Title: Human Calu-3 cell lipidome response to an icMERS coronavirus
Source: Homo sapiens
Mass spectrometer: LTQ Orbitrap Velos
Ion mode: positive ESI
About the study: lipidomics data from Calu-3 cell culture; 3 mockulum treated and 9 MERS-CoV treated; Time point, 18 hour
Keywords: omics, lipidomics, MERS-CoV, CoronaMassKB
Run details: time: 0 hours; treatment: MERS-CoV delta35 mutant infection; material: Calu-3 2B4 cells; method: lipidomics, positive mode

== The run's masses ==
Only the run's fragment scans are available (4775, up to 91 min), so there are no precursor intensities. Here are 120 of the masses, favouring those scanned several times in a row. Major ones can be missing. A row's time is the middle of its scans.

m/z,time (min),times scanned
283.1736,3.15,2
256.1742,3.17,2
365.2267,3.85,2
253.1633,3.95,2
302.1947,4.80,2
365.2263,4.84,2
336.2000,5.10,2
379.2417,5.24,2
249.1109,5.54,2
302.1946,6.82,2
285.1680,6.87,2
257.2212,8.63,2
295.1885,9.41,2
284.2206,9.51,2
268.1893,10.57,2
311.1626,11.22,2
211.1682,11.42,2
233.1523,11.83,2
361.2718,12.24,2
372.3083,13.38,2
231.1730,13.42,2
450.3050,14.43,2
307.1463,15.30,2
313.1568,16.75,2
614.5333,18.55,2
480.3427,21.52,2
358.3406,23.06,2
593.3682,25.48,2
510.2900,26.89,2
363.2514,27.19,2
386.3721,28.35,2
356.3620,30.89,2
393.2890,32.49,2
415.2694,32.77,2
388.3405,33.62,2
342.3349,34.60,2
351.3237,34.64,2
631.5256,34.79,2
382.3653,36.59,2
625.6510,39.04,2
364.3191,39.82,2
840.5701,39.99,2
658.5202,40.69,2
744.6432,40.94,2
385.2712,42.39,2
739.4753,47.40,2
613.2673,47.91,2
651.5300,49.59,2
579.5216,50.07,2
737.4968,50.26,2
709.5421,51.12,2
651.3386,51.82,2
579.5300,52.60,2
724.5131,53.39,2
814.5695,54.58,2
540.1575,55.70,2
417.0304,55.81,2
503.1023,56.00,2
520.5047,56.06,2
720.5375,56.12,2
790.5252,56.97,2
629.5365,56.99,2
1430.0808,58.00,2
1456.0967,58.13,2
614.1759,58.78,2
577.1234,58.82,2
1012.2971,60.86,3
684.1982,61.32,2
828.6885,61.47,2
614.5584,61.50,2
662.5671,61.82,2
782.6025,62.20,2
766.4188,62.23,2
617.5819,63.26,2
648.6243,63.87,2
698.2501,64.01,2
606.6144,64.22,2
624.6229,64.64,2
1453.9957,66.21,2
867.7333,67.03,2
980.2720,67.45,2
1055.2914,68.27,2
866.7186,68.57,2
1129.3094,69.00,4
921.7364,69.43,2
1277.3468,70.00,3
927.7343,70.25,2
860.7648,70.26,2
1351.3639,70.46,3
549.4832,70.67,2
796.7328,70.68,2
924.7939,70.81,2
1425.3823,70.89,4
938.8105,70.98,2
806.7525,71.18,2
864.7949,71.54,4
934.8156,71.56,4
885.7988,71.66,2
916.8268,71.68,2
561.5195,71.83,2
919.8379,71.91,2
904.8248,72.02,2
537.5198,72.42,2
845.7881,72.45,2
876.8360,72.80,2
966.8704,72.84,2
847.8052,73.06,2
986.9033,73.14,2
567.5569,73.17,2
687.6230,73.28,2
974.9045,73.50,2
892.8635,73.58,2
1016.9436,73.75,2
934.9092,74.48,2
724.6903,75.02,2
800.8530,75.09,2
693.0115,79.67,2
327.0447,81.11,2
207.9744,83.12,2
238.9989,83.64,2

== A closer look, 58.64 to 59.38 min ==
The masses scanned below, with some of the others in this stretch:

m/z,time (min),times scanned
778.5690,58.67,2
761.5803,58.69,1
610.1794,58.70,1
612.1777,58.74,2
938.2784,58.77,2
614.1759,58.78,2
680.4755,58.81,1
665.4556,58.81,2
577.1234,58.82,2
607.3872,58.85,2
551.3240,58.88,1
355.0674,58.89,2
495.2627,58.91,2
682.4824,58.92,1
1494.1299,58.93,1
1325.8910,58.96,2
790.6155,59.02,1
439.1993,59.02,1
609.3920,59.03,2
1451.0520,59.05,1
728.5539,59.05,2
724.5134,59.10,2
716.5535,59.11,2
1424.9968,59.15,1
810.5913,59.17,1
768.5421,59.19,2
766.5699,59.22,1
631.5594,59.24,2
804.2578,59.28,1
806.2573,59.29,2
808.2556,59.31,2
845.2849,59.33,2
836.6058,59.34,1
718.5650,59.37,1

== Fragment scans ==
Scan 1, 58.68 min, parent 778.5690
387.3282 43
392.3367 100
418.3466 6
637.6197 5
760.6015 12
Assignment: Ion formula probably C45H81NO7P+.

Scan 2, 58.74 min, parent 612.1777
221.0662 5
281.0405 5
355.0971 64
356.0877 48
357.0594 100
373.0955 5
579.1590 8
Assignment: Likely siloxane background ion. This scan alone may not settle the call.

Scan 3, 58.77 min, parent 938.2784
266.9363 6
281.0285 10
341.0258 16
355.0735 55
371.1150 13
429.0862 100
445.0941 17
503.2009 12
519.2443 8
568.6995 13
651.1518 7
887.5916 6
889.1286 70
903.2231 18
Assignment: Likely siloxane background ion. This scan alone may not settle the call.

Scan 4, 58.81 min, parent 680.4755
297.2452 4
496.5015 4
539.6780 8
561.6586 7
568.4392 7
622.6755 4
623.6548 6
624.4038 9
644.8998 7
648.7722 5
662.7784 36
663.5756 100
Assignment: Ion formula probably C42H67NO4P+. Another ion of the same compound would help confirm this. Some main peaks are unassigned, so the spectrum may be mixed.

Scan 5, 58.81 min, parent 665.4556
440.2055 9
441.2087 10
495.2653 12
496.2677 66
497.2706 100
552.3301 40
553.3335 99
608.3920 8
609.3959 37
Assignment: Ion formula probably C42H64O4P+. The selected precursor is its M+2 isotope peak.

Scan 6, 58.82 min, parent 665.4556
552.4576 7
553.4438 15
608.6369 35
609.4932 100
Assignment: Ion formula probably C42H64O4P+. The selected precursor is its M+2 isotope peak.

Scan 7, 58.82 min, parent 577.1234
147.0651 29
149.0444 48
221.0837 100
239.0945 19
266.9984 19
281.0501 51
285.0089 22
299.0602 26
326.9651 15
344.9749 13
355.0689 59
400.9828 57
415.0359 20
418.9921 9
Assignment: No confident formula. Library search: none.

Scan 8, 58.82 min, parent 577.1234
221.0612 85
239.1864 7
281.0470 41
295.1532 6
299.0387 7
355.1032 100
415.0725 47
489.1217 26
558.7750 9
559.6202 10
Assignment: Likely siloxane background ion. This scan alone may not settle the call.

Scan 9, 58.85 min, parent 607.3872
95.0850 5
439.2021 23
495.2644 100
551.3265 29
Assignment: Likely formula C38H55O4P ([M+H]+, ion C38H56O4P+).
Ranked candidates for C38H55O4P [M+H]+: CC(C)(C)c1ccc(OP(=O)(Oc2ccc(C(C)(C)C)cc2C(C)(C)C)Oc2ccc(C(C)(C)C)cc2C(C)(C)C)cc1 (in silico) (15%) | (2-tert-butylphenyl) bis(2,4-ditert-butylphenyl) phosphate, CC(C)(C)c1ccc(OP(=O)(Oc2ccccc2C(C)(C)C)Oc2ccc(C(C)(C)C)cc2C(C)(C)C)c(C(C)(C)C)c1 (6%) | not listed (79%)
Assigned peaks: 551.3265: C34H48O4P+ loss of C4H8 | 495.2644: C30H40O4P+ | 439.2021: C26H32O4P+ | 95.0850: C7H11+

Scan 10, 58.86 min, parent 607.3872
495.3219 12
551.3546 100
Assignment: Ion formula probably C38H56O4P+. This scan alone may not settle the call. Some main peaks are unassigned, so the spectrum may be mixed.

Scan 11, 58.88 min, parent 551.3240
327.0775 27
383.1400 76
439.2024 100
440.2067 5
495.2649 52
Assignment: Tentatively bis(2,4-ditert-butylphenyl) phenyl phosphate, CC(C)(C)c1ccc(OP(=O)(Oc2ccccc2)Oc2ccc(C(C)(C)C)cc2C(C)(C)C)c(C(C)(C)C)c1 (C34H47O4P, [M+H]+). Class: Organic phosphoric acids and derivatives.
Ranked candidates for C34H47O4P [M+H]+: bis(2,4-ditert-butylphenyl) phenyl phosphate, CC(C)(C)c1ccc(OP(=O)(Oc2ccccc2)Oc2ccc(C(C)(C)C)cc2C(C)(C)C)c(C(C)(C)C)c1 (55%) | not listed (45%)
Assigned peaks: 495.2649: C30H40O4P+ loss of C4H8 | 439.2024: C26H32O4P+ | 383.1400: C22H24O4P+ | 327.0775: C18H16O4P+

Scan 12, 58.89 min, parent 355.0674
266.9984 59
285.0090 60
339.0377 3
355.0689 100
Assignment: Likely siloxane background ion.

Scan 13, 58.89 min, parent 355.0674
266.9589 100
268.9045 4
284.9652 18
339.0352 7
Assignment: Likely inorganic or metal-containing ion.

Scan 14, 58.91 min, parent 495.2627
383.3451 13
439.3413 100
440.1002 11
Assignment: Ion formula C30H40O4P+; adduct and structure open. This scan alone may not settle the call. Some main peaks are unassigned, so the spectrum may be mixed.

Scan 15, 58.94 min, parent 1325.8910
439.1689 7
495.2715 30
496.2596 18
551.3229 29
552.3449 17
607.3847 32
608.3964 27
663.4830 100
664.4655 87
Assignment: Ion formula probably C84H127O8P2+. Another ion of the same compound would help confirm this. Some main peaks are unassigned, so the spectrum may be mixed.

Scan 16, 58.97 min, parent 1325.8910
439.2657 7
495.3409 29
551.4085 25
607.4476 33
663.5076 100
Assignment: Ion formula probably C84H127O8P2+. Another ion of the same compound would help confirm this. Some main peaks are unassigned, so the spectrum may be mixed.

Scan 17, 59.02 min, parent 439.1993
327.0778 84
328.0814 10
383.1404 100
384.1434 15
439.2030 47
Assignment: Likely formula C26H31O4P ([M+H]+, ion C26H32O4P+).
Assigned peaks: 439.2030: precursor | 383.1404: C22H24O4P+ loss of C4H8 | 327.0778: C18H16O4P+

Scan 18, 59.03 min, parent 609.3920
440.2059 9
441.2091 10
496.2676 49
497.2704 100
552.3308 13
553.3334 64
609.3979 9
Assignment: Ion formula probably C38H56O4P+. The selected precursor is its M+2 isotope peak.

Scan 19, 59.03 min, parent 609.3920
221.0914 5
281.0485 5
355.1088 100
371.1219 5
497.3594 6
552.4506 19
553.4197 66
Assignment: Ion formula probably C38H56O4P+. The selected precursor is its M+2 isotope peak.

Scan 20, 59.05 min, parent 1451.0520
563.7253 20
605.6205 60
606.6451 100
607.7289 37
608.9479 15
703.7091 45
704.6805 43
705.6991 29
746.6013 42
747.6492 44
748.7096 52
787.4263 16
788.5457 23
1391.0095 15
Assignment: Ion formula probably C79H154NO17P2+. This scan alone may not settle the call. Some main peaks are unassigned, so the spectrum may be mixed.

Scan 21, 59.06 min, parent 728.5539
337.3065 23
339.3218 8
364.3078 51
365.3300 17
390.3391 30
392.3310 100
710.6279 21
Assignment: Ion formula probably C41H79NO7P+. This scan alone may not settle the call.
Assigned peaks: 392.3310: C28H42N+

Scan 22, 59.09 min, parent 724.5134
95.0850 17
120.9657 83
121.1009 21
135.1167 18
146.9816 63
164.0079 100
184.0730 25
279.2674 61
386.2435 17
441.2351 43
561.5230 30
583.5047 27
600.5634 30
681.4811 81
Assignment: Fragments with one fitting formula: 135.1167 C10H15+, 121.1009 C9H13+, 95.0850 C7H11+. No confident formula. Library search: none.

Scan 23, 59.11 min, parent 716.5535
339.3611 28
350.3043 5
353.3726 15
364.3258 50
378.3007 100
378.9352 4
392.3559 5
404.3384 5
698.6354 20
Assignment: Ion formula probably C40H79NO7P+. This scan alone may not settle the call.
Assigned peaks: 378.3007: C23H40NO3+ | 350.3043: C22H40NO2+ | 339.3611: C23H47O+

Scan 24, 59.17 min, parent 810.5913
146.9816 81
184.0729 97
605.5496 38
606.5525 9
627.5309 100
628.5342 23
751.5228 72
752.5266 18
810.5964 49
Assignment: Ion C44H86NNaO8P+; neutral C44H86NO8P, RDBE 3; structure open.
Assigned peaks: 810.5964: precursor | 751.5228: C41H77NaO8P+ loss of C3H9N | 605.5496: C39H73O4+ | 146.9816: C2H5NaO4P+

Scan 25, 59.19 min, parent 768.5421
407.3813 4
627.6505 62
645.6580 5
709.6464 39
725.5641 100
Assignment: Ion formula C41H80NNaO8P+; adduct and structure open. This scan alone may not settle the call. Some main peaks are unassigned, so the spectrum may be mixed.

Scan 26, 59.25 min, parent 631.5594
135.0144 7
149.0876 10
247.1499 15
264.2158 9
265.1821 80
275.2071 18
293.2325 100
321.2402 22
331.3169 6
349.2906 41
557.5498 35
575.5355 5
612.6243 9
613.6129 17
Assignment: Ion formula probably C41H75O4+. This scan alone may not settle the call.

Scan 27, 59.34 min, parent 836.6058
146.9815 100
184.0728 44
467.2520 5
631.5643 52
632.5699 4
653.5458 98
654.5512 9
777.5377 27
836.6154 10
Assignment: A weak lead: PC 38:2, C46H88NO8P, [M+Na]+. This scan alone may not settle the call.
Assigned peaks: 836.6154: precursor | 777.5377: C43H79NaO8P+ loss of C3H9N | 467.2520: C23H41NaO6P+ | 146.9815: C2H5NaO4P+

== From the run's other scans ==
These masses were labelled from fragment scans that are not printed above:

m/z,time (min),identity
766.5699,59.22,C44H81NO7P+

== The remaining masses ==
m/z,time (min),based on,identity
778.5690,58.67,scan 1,tentatively C45H81NO7P+
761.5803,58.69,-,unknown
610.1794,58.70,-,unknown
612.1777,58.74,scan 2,probably a siloxane background ion
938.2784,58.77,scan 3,probably a siloxane background ion
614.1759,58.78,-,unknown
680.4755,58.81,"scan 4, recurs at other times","tentatively C42H67NO4P+ (the spectrum may be mixed) (perhaps background, or a peak's tail)"
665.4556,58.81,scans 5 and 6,perhaps an isotope peak of C42H64O4P+
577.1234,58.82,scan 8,probably a siloxane background ion
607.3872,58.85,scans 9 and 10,probably C38H55O4P [M+H]+
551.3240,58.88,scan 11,"tentatively bis(2,4-ditert-butylphenyl) phenyl phosphate, C34H47O4P [M+H]+, usually a lab contaminant"
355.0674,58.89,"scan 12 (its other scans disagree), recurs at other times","probably a siloxane background ion (perhaps background, or a peak's tail)"
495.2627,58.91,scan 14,probably C30H40O4P+ (the spectrum may be mixed)
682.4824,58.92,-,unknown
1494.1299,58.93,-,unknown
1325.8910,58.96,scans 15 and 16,tentatively C84H127O8P2+ (the spectrum may be mixed)
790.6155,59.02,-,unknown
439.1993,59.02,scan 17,probably C26H31O4P [M+H]+
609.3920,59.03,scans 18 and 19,perhaps an isotope peak of C38H56O4P+
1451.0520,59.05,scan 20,tentatively C79H154NO17P2+ (the spectrum may be mixed)
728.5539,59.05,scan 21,tentatively C41H79NO7P+
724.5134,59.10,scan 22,unknown
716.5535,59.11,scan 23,tentatively C40H79NO7P+
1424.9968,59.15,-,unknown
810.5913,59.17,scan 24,C44H86NNaO8P+
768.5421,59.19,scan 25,probably C41H80NNaO8P+ (the spectrum may be mixed)
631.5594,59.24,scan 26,tentatively C41H75O4+
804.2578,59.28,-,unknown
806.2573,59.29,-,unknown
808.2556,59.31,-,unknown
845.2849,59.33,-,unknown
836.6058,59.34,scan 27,"tentatively PC 38:2, C46H88NO8P [M+Na]+"
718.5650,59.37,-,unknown